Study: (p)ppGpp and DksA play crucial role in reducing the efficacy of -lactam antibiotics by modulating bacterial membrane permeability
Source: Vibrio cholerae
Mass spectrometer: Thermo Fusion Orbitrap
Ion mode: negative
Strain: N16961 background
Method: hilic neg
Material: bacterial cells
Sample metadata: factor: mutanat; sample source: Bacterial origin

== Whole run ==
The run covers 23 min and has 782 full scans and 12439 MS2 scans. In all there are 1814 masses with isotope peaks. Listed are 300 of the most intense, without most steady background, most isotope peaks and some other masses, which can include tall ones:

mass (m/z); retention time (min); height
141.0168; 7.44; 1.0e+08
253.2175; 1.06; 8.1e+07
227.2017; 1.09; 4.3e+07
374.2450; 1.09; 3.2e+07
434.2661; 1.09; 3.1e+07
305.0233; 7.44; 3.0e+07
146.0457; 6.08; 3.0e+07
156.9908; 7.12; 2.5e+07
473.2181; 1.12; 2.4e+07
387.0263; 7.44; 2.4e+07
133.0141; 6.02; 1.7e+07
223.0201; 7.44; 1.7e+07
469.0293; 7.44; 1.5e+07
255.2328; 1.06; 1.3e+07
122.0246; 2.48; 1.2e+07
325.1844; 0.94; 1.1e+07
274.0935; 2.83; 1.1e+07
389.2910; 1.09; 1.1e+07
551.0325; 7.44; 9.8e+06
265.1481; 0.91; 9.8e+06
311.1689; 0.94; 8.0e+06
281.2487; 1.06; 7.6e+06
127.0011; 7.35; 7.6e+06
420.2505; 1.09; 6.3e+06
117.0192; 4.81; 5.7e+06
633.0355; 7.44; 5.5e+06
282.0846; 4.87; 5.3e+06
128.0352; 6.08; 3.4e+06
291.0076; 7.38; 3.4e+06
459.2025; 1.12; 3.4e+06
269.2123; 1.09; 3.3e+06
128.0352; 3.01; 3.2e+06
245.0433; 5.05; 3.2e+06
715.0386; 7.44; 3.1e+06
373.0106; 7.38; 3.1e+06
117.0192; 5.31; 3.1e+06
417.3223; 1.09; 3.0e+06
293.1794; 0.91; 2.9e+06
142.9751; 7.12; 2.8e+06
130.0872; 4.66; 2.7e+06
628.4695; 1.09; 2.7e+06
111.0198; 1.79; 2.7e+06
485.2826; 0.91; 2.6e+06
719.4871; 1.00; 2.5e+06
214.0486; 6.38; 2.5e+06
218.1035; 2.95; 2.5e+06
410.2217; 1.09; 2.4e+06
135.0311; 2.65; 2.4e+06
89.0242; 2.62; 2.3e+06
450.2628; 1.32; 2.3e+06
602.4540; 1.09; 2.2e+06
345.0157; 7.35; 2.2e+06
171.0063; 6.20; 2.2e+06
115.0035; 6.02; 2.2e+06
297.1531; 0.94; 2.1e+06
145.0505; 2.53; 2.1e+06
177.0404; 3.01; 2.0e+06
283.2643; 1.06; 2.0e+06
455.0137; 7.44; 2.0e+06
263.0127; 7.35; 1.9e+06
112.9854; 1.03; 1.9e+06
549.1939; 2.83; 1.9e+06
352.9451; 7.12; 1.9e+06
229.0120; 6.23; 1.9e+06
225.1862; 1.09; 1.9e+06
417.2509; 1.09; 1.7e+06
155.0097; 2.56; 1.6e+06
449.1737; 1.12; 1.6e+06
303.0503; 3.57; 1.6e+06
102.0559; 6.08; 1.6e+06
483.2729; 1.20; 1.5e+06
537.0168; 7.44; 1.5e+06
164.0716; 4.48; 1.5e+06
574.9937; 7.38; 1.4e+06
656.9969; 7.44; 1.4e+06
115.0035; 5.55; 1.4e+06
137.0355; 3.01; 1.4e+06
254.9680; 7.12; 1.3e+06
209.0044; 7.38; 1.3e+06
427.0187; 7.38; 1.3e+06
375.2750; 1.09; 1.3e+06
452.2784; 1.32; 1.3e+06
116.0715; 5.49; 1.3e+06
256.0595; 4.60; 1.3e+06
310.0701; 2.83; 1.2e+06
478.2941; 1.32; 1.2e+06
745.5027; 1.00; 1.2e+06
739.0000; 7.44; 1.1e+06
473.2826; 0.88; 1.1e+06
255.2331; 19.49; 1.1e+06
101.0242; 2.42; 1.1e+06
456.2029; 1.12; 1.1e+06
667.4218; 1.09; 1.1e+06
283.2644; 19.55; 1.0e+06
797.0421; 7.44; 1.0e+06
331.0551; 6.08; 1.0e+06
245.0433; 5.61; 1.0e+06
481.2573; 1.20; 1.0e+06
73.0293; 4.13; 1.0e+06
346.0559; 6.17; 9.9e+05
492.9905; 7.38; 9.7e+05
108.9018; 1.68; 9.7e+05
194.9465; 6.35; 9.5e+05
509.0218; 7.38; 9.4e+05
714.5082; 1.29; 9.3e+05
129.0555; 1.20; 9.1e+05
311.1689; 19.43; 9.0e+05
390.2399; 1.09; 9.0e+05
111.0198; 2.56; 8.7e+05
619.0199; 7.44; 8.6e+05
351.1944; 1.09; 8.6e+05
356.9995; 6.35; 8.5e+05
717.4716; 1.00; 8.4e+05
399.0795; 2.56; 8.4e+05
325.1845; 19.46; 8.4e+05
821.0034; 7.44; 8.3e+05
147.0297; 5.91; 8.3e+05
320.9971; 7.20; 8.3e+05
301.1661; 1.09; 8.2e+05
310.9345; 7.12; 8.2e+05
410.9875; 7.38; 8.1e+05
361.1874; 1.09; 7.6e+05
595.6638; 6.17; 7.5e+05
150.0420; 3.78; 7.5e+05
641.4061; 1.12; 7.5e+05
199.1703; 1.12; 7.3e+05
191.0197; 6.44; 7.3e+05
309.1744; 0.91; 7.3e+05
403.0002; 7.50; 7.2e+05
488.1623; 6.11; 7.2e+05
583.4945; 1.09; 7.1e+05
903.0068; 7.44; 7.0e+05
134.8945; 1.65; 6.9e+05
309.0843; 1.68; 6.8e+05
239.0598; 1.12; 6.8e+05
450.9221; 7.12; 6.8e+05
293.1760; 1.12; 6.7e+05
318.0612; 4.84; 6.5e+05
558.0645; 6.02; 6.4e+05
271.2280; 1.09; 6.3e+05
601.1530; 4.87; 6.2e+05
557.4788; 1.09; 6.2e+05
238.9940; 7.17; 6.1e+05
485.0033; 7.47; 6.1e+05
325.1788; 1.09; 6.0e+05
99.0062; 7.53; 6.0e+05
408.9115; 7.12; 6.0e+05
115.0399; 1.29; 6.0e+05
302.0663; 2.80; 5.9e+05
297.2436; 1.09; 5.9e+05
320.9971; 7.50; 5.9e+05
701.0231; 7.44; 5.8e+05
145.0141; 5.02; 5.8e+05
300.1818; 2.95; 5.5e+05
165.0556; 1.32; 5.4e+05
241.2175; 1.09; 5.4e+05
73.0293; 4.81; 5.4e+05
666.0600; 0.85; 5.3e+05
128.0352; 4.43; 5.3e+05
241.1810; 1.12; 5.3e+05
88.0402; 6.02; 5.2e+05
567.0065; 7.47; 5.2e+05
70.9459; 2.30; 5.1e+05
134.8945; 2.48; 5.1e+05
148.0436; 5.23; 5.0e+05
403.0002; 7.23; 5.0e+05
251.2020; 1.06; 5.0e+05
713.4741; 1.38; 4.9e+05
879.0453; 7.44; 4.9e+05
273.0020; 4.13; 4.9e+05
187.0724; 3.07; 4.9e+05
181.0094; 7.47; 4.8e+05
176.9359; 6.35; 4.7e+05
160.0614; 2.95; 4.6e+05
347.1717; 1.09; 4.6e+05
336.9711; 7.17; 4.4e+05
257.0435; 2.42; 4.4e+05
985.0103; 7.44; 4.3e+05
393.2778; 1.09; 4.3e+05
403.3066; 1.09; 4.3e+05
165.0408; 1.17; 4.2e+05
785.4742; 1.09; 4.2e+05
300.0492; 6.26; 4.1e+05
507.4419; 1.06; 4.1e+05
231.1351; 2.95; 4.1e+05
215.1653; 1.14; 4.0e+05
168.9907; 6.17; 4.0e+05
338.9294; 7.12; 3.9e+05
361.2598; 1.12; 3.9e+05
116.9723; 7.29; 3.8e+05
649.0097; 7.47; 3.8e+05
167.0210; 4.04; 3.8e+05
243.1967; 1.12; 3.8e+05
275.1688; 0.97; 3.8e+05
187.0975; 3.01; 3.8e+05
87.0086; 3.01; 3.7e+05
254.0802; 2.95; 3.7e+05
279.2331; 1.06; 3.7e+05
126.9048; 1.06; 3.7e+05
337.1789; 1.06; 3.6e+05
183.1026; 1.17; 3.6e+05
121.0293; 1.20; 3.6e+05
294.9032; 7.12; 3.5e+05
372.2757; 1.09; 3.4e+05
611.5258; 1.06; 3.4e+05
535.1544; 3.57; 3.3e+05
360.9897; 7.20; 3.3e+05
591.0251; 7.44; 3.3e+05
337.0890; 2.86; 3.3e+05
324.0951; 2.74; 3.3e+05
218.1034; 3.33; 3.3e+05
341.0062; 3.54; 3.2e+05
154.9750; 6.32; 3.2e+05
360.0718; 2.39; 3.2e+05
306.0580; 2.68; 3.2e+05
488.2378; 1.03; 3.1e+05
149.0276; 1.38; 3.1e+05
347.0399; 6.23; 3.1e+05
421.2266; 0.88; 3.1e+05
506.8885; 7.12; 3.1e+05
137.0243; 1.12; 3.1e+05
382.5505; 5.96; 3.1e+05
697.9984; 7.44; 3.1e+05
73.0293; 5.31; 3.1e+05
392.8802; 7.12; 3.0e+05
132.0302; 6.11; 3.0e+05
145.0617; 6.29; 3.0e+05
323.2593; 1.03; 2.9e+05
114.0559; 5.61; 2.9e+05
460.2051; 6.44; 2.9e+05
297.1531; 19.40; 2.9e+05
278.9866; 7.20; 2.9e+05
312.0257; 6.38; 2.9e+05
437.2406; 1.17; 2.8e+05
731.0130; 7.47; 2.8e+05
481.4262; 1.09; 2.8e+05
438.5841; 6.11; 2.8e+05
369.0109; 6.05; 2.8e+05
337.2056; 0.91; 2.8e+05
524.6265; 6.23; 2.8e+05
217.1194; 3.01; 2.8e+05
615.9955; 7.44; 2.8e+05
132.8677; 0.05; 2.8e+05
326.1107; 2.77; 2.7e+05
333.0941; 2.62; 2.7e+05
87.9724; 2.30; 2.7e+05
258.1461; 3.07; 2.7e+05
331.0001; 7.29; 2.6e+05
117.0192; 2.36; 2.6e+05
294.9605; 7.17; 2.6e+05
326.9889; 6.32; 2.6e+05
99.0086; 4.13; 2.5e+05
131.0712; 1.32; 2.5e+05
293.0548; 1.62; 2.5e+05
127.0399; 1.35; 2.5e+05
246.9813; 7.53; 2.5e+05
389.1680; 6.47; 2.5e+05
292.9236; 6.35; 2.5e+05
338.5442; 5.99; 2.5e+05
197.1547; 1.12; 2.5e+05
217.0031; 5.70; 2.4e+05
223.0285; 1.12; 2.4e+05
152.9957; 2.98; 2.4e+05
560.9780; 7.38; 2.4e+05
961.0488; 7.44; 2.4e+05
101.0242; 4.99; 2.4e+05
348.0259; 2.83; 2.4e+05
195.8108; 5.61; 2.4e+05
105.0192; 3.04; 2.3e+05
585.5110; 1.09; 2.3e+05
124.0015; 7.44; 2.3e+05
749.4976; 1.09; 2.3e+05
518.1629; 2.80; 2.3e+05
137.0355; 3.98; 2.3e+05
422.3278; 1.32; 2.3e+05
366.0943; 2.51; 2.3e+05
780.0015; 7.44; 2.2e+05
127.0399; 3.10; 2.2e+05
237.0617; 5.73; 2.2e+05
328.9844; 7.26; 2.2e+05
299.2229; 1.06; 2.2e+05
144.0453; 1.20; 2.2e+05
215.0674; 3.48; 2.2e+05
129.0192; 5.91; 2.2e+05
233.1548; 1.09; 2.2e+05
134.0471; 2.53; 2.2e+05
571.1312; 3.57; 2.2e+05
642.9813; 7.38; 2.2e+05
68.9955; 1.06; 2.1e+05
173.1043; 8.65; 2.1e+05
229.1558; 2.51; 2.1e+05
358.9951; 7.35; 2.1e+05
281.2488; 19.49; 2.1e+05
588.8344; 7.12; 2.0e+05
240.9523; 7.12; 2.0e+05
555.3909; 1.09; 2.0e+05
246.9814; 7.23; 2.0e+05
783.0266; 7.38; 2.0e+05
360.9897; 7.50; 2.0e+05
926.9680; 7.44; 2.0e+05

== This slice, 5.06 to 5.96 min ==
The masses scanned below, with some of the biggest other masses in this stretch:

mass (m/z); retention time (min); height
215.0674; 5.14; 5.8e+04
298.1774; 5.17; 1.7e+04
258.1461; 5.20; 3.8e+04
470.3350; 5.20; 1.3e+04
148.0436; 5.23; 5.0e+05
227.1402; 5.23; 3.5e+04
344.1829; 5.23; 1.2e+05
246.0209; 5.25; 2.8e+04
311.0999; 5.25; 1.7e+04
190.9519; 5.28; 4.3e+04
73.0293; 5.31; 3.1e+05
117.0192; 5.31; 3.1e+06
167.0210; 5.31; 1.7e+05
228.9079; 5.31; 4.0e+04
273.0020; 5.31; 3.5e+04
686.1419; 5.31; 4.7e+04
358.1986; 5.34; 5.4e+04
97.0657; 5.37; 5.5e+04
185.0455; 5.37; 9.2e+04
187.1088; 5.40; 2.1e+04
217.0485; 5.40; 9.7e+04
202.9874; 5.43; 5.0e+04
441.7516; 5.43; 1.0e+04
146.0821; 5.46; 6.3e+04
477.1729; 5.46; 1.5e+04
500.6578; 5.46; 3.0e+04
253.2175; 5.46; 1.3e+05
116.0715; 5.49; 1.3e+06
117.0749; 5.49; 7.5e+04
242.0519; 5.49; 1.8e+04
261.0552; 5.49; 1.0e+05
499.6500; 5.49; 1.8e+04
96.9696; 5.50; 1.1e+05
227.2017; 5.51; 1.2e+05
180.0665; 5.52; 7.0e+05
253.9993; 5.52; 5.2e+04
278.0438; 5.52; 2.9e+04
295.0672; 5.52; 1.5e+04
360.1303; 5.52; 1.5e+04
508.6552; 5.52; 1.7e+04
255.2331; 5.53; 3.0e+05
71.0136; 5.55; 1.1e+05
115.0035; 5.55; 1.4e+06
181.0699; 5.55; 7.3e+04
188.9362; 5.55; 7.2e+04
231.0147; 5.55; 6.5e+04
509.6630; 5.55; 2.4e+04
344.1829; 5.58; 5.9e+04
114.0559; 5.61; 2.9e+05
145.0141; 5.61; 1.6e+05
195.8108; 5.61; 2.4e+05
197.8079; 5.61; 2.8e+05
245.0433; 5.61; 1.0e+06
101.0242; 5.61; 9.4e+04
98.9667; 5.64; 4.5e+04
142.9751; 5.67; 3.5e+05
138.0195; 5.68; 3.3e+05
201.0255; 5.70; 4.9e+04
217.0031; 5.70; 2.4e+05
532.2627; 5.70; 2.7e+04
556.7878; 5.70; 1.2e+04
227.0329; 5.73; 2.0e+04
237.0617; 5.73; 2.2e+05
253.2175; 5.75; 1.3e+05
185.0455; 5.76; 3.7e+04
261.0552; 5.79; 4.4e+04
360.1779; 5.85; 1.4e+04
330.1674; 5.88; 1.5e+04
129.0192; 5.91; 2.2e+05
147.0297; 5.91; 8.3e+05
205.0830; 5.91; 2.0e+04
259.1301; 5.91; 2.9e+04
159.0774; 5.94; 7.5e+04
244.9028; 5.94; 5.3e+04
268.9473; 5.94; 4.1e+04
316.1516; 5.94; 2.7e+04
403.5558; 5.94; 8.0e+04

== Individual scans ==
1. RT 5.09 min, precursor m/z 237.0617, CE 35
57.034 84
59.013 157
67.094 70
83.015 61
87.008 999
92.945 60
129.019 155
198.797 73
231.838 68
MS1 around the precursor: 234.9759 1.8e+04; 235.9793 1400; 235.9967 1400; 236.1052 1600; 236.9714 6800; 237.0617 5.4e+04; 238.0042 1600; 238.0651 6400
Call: Likely formula C8H14O8 ([M-H]-, ion C8H13O8-). Estimated probability 0.92.
Assigned peaks:
- 57.034 = C3H5O- (C5H8O7 lost)
- 59.013 = C2H3O2- (C6H10O6 lost)
- 87.008 = C3H3O3- (C5H10O5 lost)
- 129.019 = C5H5O4- (C3H8O4 lost)
Structure candidates for C8H14O8 [M-H]-, most likely first:
- 0.52 O=C(O)C(=O)CC(O)C(O)C(O)C(O)CO
- 0.26 3-Deoxy-manno-oct-2-ulosonic acid, O=C(O)C1(O)CC(O)C(O)C(C(O)CO)O1
- 0.22 none of these

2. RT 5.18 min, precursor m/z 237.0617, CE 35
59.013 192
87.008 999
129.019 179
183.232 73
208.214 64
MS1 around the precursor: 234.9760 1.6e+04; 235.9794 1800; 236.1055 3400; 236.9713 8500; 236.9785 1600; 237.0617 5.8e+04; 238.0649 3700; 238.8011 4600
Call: Composition C8H13O8-; not identified further. Estimated probability 0.99.
Assigned peaks:
- 59.013 = C2H3O2- (C6H10O6 lost)
- 87.008 = C3H3O3- (C5H10O5 lost)
- 129.019 = C5H5O4- (C3H8O4 lost)
Structure candidates for C8H14O8 [M-H]-, most likely first:
- 0.31 3-Deoxy-manno-oct-2-ulosonic acid, O=C(O)C1(O)CC(O)C(O)C(C(O)CO)O1
- 0.25 O=C(O)C(=O)CC(O)C(O)C(O)C(O)CO
- 0.44 none of these

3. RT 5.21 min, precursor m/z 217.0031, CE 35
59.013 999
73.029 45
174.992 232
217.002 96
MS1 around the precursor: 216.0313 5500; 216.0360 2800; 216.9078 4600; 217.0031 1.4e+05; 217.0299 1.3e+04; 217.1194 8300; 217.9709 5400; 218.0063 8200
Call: Tentative formulas, best first: C4H11O6P2- 0.38; C5H5N4O4S- 0.15. Precursor loses C2H2O to 174.992.

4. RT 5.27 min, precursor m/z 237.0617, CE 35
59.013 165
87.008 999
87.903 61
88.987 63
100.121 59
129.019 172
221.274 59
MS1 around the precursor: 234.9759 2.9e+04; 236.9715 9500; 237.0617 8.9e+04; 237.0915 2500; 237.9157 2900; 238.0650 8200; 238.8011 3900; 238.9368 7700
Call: Composition C8H13O8-; not identified further. Estimated probability 0.99.
Assigned peaks:
- 59.013 = C2H3O2- (C6H10O6 lost)
- 87.008 = C3H3O3- (C5H10O5 lost)
- 129.019 = C5H5O4- (C3H8O4 lost)
Structure candidates for C8H14O8 [M-H]-, most likely first:
- 0.31 3-Deoxy-manno-oct-2-ulosonic acid, O=C(O)C1(O)CC(O)C(O)C(C(O)CO)O1
- 0.25 O=C(O)C(=O)CC(O)C(O)C(O)C(O)CO
- 0.44 none of these

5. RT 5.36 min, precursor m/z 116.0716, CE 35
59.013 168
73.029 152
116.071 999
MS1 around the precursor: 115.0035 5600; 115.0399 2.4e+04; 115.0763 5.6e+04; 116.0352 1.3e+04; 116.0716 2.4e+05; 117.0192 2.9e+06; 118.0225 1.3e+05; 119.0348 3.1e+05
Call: Likely formula C5H11NO2 ([M-H]-, ion C5H10NO2-). Estimated probability 0.98.
Assigned peaks:
- 59.013 = C2H3O2- (C3H7N lost)
- 73.029 = C3H5O2- (C2H5N lost)
- 116.071 = C5H10NO2- (precursor)

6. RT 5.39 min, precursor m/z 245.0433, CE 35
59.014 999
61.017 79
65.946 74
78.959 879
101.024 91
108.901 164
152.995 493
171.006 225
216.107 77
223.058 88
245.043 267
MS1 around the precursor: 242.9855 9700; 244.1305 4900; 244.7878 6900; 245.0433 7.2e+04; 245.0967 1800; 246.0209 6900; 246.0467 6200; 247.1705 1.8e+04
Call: Composition C6H14O8P-; not identified further. Estimated probability 0.97.
Assigned peaks:
- 59.014 = C2H3O2- (C4H11O6P lost)
- 78.959 = O3P- (C6H14O5 lost)
- 101.024 = C4H5O3-
- 152.995 = C3H6O5P- (C3H8O3 lost)
- 171.006 = C3H8O6P- (C3H6O2 lost)
- 245.043 = C6H14O8P- (precursor)

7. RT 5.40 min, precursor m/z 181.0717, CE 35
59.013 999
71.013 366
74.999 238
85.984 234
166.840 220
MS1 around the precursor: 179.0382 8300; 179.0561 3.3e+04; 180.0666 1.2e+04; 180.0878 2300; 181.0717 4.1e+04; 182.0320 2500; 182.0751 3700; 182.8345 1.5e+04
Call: Likely formula C6H14O6 ([M-H]-, ion C6H13O6-). Estimated probability 0.98. Class: Organooxygen compounds.
Assigned peaks:
- 59.013 = C2H3O2- (C4H10O4 lost)
- 71.013 = C3H3O2-
Structure candidates, most likely first:
- 0.32 Mannitol, OCC(O)C(O)C(O)C(O)CO as [M-H]-
- 0.05 2-Methylerythritol, CC(O)(CO)C(O)CO as [M+HCOO]-
- 0.04 3-(hydroxymethyl)pentane-1,2,3,4,5-pentol, OCC(O)C(O)(CO)C(O)CO as [M-H]-
- 0.59 none of these

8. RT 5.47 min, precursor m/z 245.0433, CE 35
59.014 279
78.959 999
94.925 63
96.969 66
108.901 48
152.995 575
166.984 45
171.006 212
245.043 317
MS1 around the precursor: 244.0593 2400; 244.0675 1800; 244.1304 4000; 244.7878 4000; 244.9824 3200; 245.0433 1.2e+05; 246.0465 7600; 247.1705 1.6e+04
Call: Composition C6H14O8P-; not identified further. Estimated probability 1.00.
Assigned peaks:
- 59.014 = C2H3O2- (C4H11O6P lost)
- 78.959 = O3P- (C6H14O5 lost)
- 96.969 = H2O4P- (C6H12O4 lost)
- 152.995 = C3H6O5P- (C3H8O3 lost)
- 171.006 = C3H8O6P- (C3H6O2 lost)
- 245.043 = C6H14O8P- (precursor)

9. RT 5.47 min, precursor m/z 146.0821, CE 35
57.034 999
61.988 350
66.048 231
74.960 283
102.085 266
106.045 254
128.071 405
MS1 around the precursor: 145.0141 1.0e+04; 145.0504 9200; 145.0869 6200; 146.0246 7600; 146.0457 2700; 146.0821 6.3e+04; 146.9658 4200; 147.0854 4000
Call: Tentative composition C6H12NO3-. Estimated probability 0.85.
Assigned peaks:
- 57.034 = C3H5O- (C3H7NO2 lost)
- 128.071 = C6H10NO2- (H2O lost)

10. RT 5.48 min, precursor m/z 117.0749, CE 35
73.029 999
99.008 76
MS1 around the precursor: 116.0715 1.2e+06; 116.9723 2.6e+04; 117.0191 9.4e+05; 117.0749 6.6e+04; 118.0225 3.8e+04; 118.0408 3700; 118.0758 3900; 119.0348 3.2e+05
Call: Tentative composition C5H10NO2-. The selected precursor is its M+1 isotope peak. Estimated probability 0.62. The spectrum may be mixed.

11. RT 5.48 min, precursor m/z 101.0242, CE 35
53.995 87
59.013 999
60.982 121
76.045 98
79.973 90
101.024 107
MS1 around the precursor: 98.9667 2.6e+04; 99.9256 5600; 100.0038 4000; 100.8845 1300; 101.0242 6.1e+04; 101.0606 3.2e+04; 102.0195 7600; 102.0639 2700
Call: Composition C4H5O3-; not identified further. Estimated probability 0.97.
Assigned peaks:
- 59.013 = C2H3O2- (C2H2O lost)
- 101.024 = C4H5O3- (precursor)

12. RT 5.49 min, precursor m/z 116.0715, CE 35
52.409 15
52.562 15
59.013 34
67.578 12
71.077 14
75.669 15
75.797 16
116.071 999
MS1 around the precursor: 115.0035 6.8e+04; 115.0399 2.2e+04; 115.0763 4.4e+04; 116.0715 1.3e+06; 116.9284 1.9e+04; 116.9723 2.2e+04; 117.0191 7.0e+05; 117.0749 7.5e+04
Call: Composition C5H10NO2-; not identified further. This scan alone may not settle the call.

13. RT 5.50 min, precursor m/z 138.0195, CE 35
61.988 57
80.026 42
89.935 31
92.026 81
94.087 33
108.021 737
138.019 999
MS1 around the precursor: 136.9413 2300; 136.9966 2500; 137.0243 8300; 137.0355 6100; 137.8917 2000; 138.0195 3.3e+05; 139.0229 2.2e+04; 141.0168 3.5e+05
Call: Likely formula C6H5NO3 ([M-H]-, ion C6H4NO3-).

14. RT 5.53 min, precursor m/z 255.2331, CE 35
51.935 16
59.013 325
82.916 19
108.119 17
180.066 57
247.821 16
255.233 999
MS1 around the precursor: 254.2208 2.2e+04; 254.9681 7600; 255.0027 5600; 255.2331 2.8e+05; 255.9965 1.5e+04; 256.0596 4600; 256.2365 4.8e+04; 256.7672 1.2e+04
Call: Composition C16H31O2-; not identified further. Estimated probability 0.91.
Assigned peaks:
- 59.013 = C2H3O2- (C14H28 lost)
- 255.233 = C16H31O2- (precursor)
Structure candidates for C16H32O2 [M-H]-, most likely first:
- 0.09 tetradecan-2-yl acetate, CCCCCCCCCCCCC(C)OC(C)=O
- 0.05 Tetradecyl acetate, CCCCCCCCCCCCCCOC(C)=O
- 0.05 tetradecan-6-yl acetate, CCCCCCCCC(CCCCC)OC(C)=O
- 0.05 tetradecan-7-yl acetate, CCCCCCCC(CCCCCC)OC(C)=O
- 0.76 none of these

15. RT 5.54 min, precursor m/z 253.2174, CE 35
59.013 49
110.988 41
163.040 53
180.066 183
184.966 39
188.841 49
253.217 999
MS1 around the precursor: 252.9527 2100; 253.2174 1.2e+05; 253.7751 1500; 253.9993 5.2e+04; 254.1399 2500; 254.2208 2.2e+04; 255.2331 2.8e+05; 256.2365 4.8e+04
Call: Tentative composition C16H29O2-.

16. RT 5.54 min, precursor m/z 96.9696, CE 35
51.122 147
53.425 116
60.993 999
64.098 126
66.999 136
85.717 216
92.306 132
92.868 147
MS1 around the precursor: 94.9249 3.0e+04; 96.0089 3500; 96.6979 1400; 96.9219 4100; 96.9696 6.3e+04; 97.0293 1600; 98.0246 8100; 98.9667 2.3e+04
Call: Tentative composition CH2ClO3-.

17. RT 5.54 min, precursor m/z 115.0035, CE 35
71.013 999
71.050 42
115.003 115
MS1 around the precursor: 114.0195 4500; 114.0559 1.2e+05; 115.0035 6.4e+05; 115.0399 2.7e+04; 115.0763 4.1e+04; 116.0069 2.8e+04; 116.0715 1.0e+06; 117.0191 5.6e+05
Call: Tentatively Fumaric acid, O=C(O)C=CC(=O)O (C4H4O4, [M-H]-). This scan alone may not settle the call. Estimated probability 0.53.
Assigned peaks:
- 71.013 = C3H3O2- (CO2 lost)
- 115.003 = C4H3O4- (precursor)
Structure candidates for C4H4O4 [M-H]-, most likely first:
- 0.53 Fumaric acid, O=C(O)C=CC(=O)O
- 0.04 5,5-dihydroxyfuran-2-one, O=C1C=CC(O)(O)O1
- 0.43 none of these

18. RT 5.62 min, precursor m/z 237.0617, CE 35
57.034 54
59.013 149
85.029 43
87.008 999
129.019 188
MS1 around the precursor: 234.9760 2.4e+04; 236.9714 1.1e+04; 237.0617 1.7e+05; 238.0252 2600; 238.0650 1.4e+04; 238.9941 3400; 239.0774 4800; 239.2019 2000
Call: Composition C8H13O8-; not identified further. Estimated probability 1.00.
Assigned peaks:
- 57.034 = C3H5O- (C5H8O7 lost)
- 59.013 = C2H3O2- (C6H10O6 lost)
- 85.029 = C4H5O2- (C4H8O6 lost)
- 87.008 = C3H3O3- (C5H10O5 lost)
- 129.019 = C5H5O4- (C3H8O4 lost)

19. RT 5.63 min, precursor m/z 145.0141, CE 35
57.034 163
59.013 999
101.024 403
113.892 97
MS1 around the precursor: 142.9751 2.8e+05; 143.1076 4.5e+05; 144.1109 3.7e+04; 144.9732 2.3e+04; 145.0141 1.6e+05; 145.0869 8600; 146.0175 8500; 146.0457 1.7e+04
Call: Likely formula C5H6O5 ([M-H]-, ion C5H5O5-). Estimated probability 0.99.
Assigned peaks:
- 57.034 = C3H5O- (C2O4 lost)
- 59.013 = C2H3O2- (C3H2O3 lost)
- 101.024 = C4H5O3- (CO2 lost)

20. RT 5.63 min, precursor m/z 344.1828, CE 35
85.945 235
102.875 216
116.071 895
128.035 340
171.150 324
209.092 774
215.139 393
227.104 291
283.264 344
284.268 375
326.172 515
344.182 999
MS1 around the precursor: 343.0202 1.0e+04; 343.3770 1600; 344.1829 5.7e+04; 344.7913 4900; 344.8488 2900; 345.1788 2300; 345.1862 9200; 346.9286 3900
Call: Likely formula C15H27N3O6 ([M-H]-, ion C15H26N3O6-). Estimated probability 0.98.
Assigned peaks:
- 116.071 = C5H10NO2-
- 128.035 = C5H6NO3-
- 171.150 = C9H19N2O- (C6H7NO5 lost)
- 209.092 = C10H13N2O3- (C5H13NO3 lost)
- 215.139 = C10H19N2O3- (C5H7NO3 lost)
- 227.104 = C10H15N2O4- (C5H11NO2 lost)
- 326.172 = C15H24N3O5- (H2O lost)
- 344.182 = C15H26N3O6- (precursor)
Structure candidates for C15H27N3O6 [M-H]-, most likely first:
- 0.40 Glu-Val-Val, CC(C)C(NC(=O)C(NC(=O)C(N)CCC(=O)O)C(C)C)C(=O)O
- 0.60 none of these

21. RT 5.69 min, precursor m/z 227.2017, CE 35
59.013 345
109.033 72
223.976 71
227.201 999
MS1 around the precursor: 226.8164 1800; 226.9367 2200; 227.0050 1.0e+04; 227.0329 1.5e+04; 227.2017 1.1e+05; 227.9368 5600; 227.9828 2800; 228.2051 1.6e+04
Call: Likely formula C14H28O2 ([M-H]-, ion C14H27O2-). Estimated probability 0.75.
Assigned peaks:
- 59.013 = C2H3O2- (C12H24 lost)
- 227.201 = C14H27O2- (precursor)
Structure candidates for C14H28O2 [M-H]-, most likely first:
- 0.25 Dodecyl acetate, CCCCCCCCCCCCOC(C)=O
- 0.04 dodecan-6-yl acetate, CCCCCCC(CCCCC)OC(C)=O
- 0.03 10-methylundecyl acetate, CC(=O)OCCCCCCCCCC(C)C
- 0.68 none of these

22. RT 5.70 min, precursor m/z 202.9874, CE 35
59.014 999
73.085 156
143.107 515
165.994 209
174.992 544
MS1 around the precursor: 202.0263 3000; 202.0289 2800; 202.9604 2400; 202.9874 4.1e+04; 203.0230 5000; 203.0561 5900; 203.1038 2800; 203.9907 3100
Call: Precursor loses CO to 174.992.

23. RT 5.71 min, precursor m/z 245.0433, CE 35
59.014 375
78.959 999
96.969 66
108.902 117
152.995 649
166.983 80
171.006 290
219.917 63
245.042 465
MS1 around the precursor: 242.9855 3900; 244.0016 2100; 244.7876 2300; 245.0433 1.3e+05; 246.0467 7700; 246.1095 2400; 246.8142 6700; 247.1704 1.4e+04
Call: Composition C6H14O8P-; not identified further. Estimated probability 1.00.
Assigned peaks:
- 59.014 = C2H3O2- (C4H11O6P lost)
- 78.959 = O3P- (C6H14O5 lost)
- 96.969 = H2O4P- (C6H12O4 lost)
- 152.995 = C3H6O5P- (C3H8O3 lost)
- 171.006 = C3H8O6P- (C3H6O2 lost)
- 245.042 = C6H14O8P- (precursor)

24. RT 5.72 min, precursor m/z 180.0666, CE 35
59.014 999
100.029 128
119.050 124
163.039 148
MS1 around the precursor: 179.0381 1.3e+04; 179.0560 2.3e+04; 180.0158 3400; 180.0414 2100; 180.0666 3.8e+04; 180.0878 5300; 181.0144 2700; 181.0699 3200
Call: Composition C9H10NO3-; not identified further. Estimated probability 1.00. Class: Carboxylic acids and derivatives.
Assigned peaks:
- 59.014 = C2H3O2- (C7H7NO lost)
- 119.050 = C8H7O- (CH3NO2 lost)
- 163.039 = C9H7O3- (NH3 lost)

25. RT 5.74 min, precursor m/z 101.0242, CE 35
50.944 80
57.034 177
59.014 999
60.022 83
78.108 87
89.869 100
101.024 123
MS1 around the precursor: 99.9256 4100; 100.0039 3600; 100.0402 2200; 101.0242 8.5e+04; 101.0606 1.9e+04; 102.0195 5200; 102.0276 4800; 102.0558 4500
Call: Composition C4H5O3-; not identified further. Estimated probability 1.00.
Assigned peaks:
- 57.034 = C3H5O- (CO2 lost)
- 59.014 = C2H3O2- (C2H2O lost)
- 101.024 = C4H5O3- (precursor)

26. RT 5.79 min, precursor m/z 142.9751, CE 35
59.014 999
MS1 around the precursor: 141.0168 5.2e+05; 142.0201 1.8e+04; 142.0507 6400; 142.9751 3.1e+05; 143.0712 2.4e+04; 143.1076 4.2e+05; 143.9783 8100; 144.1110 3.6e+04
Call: Tentative composition C2H4ClO5-. This ion alone may not settle the call. Estimated probability 0.85. The spectrum may be mixed.

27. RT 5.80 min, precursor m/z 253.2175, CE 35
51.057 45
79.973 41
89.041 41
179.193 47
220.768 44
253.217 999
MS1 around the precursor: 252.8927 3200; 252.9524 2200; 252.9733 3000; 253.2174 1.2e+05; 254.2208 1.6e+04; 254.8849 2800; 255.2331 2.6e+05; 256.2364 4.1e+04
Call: Tentative composition C16H29O2-.

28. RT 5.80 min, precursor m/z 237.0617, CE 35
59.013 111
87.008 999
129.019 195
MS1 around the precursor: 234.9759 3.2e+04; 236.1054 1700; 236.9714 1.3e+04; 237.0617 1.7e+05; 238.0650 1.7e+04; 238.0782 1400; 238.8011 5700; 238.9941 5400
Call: Tentatively O=C(O)C(=O)CC(O)C(O)C(O)C(O)CO (C8H14O8, [M-H]-). Estimated probability 0.51.
Assigned peaks:
- 59.013 = C2H3O2- (C6H10O6 lost)
- 87.008 = C3H3O3- (C5H10O5 lost)
- 129.019 = C5H5O4- (C3H8O4 lost)
Structure candidates for C8H14O8 [M-H]-, most likely first:
- 0.51 O=C(O)C(=O)CC(O)C(O)C(O)C(O)CO
- 0.26 3-Deoxy-manno-oct-2-ulosonic acid, O=C(O)C1(O)CC(O)C(O)C(C(O)CO)O1
- 0.23 none of these

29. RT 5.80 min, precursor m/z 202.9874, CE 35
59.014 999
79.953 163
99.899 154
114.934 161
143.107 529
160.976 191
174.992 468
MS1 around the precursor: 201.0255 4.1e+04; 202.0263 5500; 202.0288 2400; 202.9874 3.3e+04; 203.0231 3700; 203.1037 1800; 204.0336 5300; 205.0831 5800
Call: Precursor loses CO to 174.992, C2H2O to 160.976.

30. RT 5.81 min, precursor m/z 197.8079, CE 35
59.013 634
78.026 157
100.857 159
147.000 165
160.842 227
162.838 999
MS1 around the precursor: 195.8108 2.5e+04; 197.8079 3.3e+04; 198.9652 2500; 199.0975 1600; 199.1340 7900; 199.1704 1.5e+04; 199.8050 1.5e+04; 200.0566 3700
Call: Likely inorganic or metal-containing ion. Estimated probability 0.80.

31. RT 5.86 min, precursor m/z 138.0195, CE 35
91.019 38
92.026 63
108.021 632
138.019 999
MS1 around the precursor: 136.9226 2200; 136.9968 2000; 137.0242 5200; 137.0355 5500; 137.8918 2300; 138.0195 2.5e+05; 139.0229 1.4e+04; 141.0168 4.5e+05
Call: Likely formula C6H5NO3 ([M-H]-, ion C6H4NO3-).

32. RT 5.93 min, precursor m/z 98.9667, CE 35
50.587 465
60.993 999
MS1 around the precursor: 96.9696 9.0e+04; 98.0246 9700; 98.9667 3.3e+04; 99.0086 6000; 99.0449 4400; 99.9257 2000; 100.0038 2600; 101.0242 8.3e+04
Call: Tentative composition CH2ClO3-. The selected precursor is its M+2 isotope peak. Estimated probability 0.52.

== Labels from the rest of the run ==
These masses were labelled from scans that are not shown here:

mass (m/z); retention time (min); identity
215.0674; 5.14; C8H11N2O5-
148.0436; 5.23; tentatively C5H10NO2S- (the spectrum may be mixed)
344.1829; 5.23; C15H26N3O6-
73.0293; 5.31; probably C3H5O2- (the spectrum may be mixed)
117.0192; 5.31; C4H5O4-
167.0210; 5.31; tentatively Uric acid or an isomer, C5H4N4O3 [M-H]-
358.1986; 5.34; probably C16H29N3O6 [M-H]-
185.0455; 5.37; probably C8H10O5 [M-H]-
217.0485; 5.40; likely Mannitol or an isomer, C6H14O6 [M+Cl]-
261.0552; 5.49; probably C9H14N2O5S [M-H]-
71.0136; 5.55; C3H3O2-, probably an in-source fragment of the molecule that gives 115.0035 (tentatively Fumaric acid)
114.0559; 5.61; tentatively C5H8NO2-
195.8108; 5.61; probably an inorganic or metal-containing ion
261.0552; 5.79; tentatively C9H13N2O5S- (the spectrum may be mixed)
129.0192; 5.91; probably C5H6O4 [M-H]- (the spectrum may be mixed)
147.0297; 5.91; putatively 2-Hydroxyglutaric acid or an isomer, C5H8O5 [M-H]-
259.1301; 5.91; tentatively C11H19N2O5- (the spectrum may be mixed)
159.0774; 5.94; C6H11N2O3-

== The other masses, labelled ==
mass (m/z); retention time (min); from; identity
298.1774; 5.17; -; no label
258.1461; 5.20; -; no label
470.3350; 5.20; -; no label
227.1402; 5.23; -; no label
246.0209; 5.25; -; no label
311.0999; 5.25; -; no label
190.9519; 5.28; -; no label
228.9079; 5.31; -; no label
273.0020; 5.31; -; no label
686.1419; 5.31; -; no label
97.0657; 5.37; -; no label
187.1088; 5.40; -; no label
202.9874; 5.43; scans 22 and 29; no label
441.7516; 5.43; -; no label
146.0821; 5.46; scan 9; tentatively C6H12NO3-
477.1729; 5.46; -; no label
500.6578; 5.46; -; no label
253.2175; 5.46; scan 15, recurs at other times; tentatively C16H29O2- (perhaps background, or a peak's tail)
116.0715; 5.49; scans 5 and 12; probably C5H11NO2 [M-H]-
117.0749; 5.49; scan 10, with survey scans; probably an isotope peak of 116.0715
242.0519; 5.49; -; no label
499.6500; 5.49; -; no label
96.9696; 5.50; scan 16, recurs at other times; tentatively CH2ClO3- (perhaps background, or a peak's tail)
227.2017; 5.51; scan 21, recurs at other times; probably C14H28O2 [M-H]- (perhaps background, or a peak's tail)
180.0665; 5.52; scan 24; C9H10NO3-
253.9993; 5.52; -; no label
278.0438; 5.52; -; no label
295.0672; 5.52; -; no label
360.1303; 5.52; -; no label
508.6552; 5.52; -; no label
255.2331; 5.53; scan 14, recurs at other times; C16H31O2- (perhaps background, or a peak's tail)
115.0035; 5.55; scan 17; tentatively Fumaric acid, C4H4O4 [M-H]-
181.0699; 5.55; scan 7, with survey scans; probably an isotope peak of 180.0665, and not the ion that its scan alone suggests
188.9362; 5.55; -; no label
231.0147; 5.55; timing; probably [2M-H]- of the molecule that gives 115.0035 (tentatively Fumaric acid)
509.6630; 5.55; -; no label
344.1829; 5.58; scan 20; probably C15H27N3O6 [M-H]-
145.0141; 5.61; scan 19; probably C5H6O5 [M-H]-
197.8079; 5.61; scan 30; probably an inorganic or metal-containing ion
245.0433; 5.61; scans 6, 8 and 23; C6H14O8P-
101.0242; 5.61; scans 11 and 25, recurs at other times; C4H5O3- (perhaps background, or a peak's tail)
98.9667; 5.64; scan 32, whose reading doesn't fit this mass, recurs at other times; no label (perhaps background, or a peak's tail)
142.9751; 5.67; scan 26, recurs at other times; tentatively C2H4ClO5- (the spectrum may be mixed) (perhaps background, or a peak's tail)
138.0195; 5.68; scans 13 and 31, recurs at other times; probably C6H5NO3 [M-H]- (perhaps background, or a peak's tail)
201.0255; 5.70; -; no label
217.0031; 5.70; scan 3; no label
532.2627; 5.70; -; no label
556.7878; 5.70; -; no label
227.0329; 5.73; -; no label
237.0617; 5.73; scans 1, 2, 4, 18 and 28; tentatively O=C(O)C(=O)CC(O)C(O)C(O)C(O)CO, C8H14O8 [M-H]-
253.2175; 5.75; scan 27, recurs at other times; tentatively C16H29O2- (perhaps background, or a peak's tail)
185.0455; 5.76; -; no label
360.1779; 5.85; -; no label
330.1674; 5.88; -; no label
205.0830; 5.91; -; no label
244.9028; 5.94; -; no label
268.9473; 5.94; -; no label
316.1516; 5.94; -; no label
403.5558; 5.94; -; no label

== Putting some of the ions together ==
- At 5.55 min, 3 masses probably come from one molecule, tentatively Fumaric acid (C4H4O4): 115.0035 [M-H]-, 231.0147 [2M-H]- and 71.0136 fragment.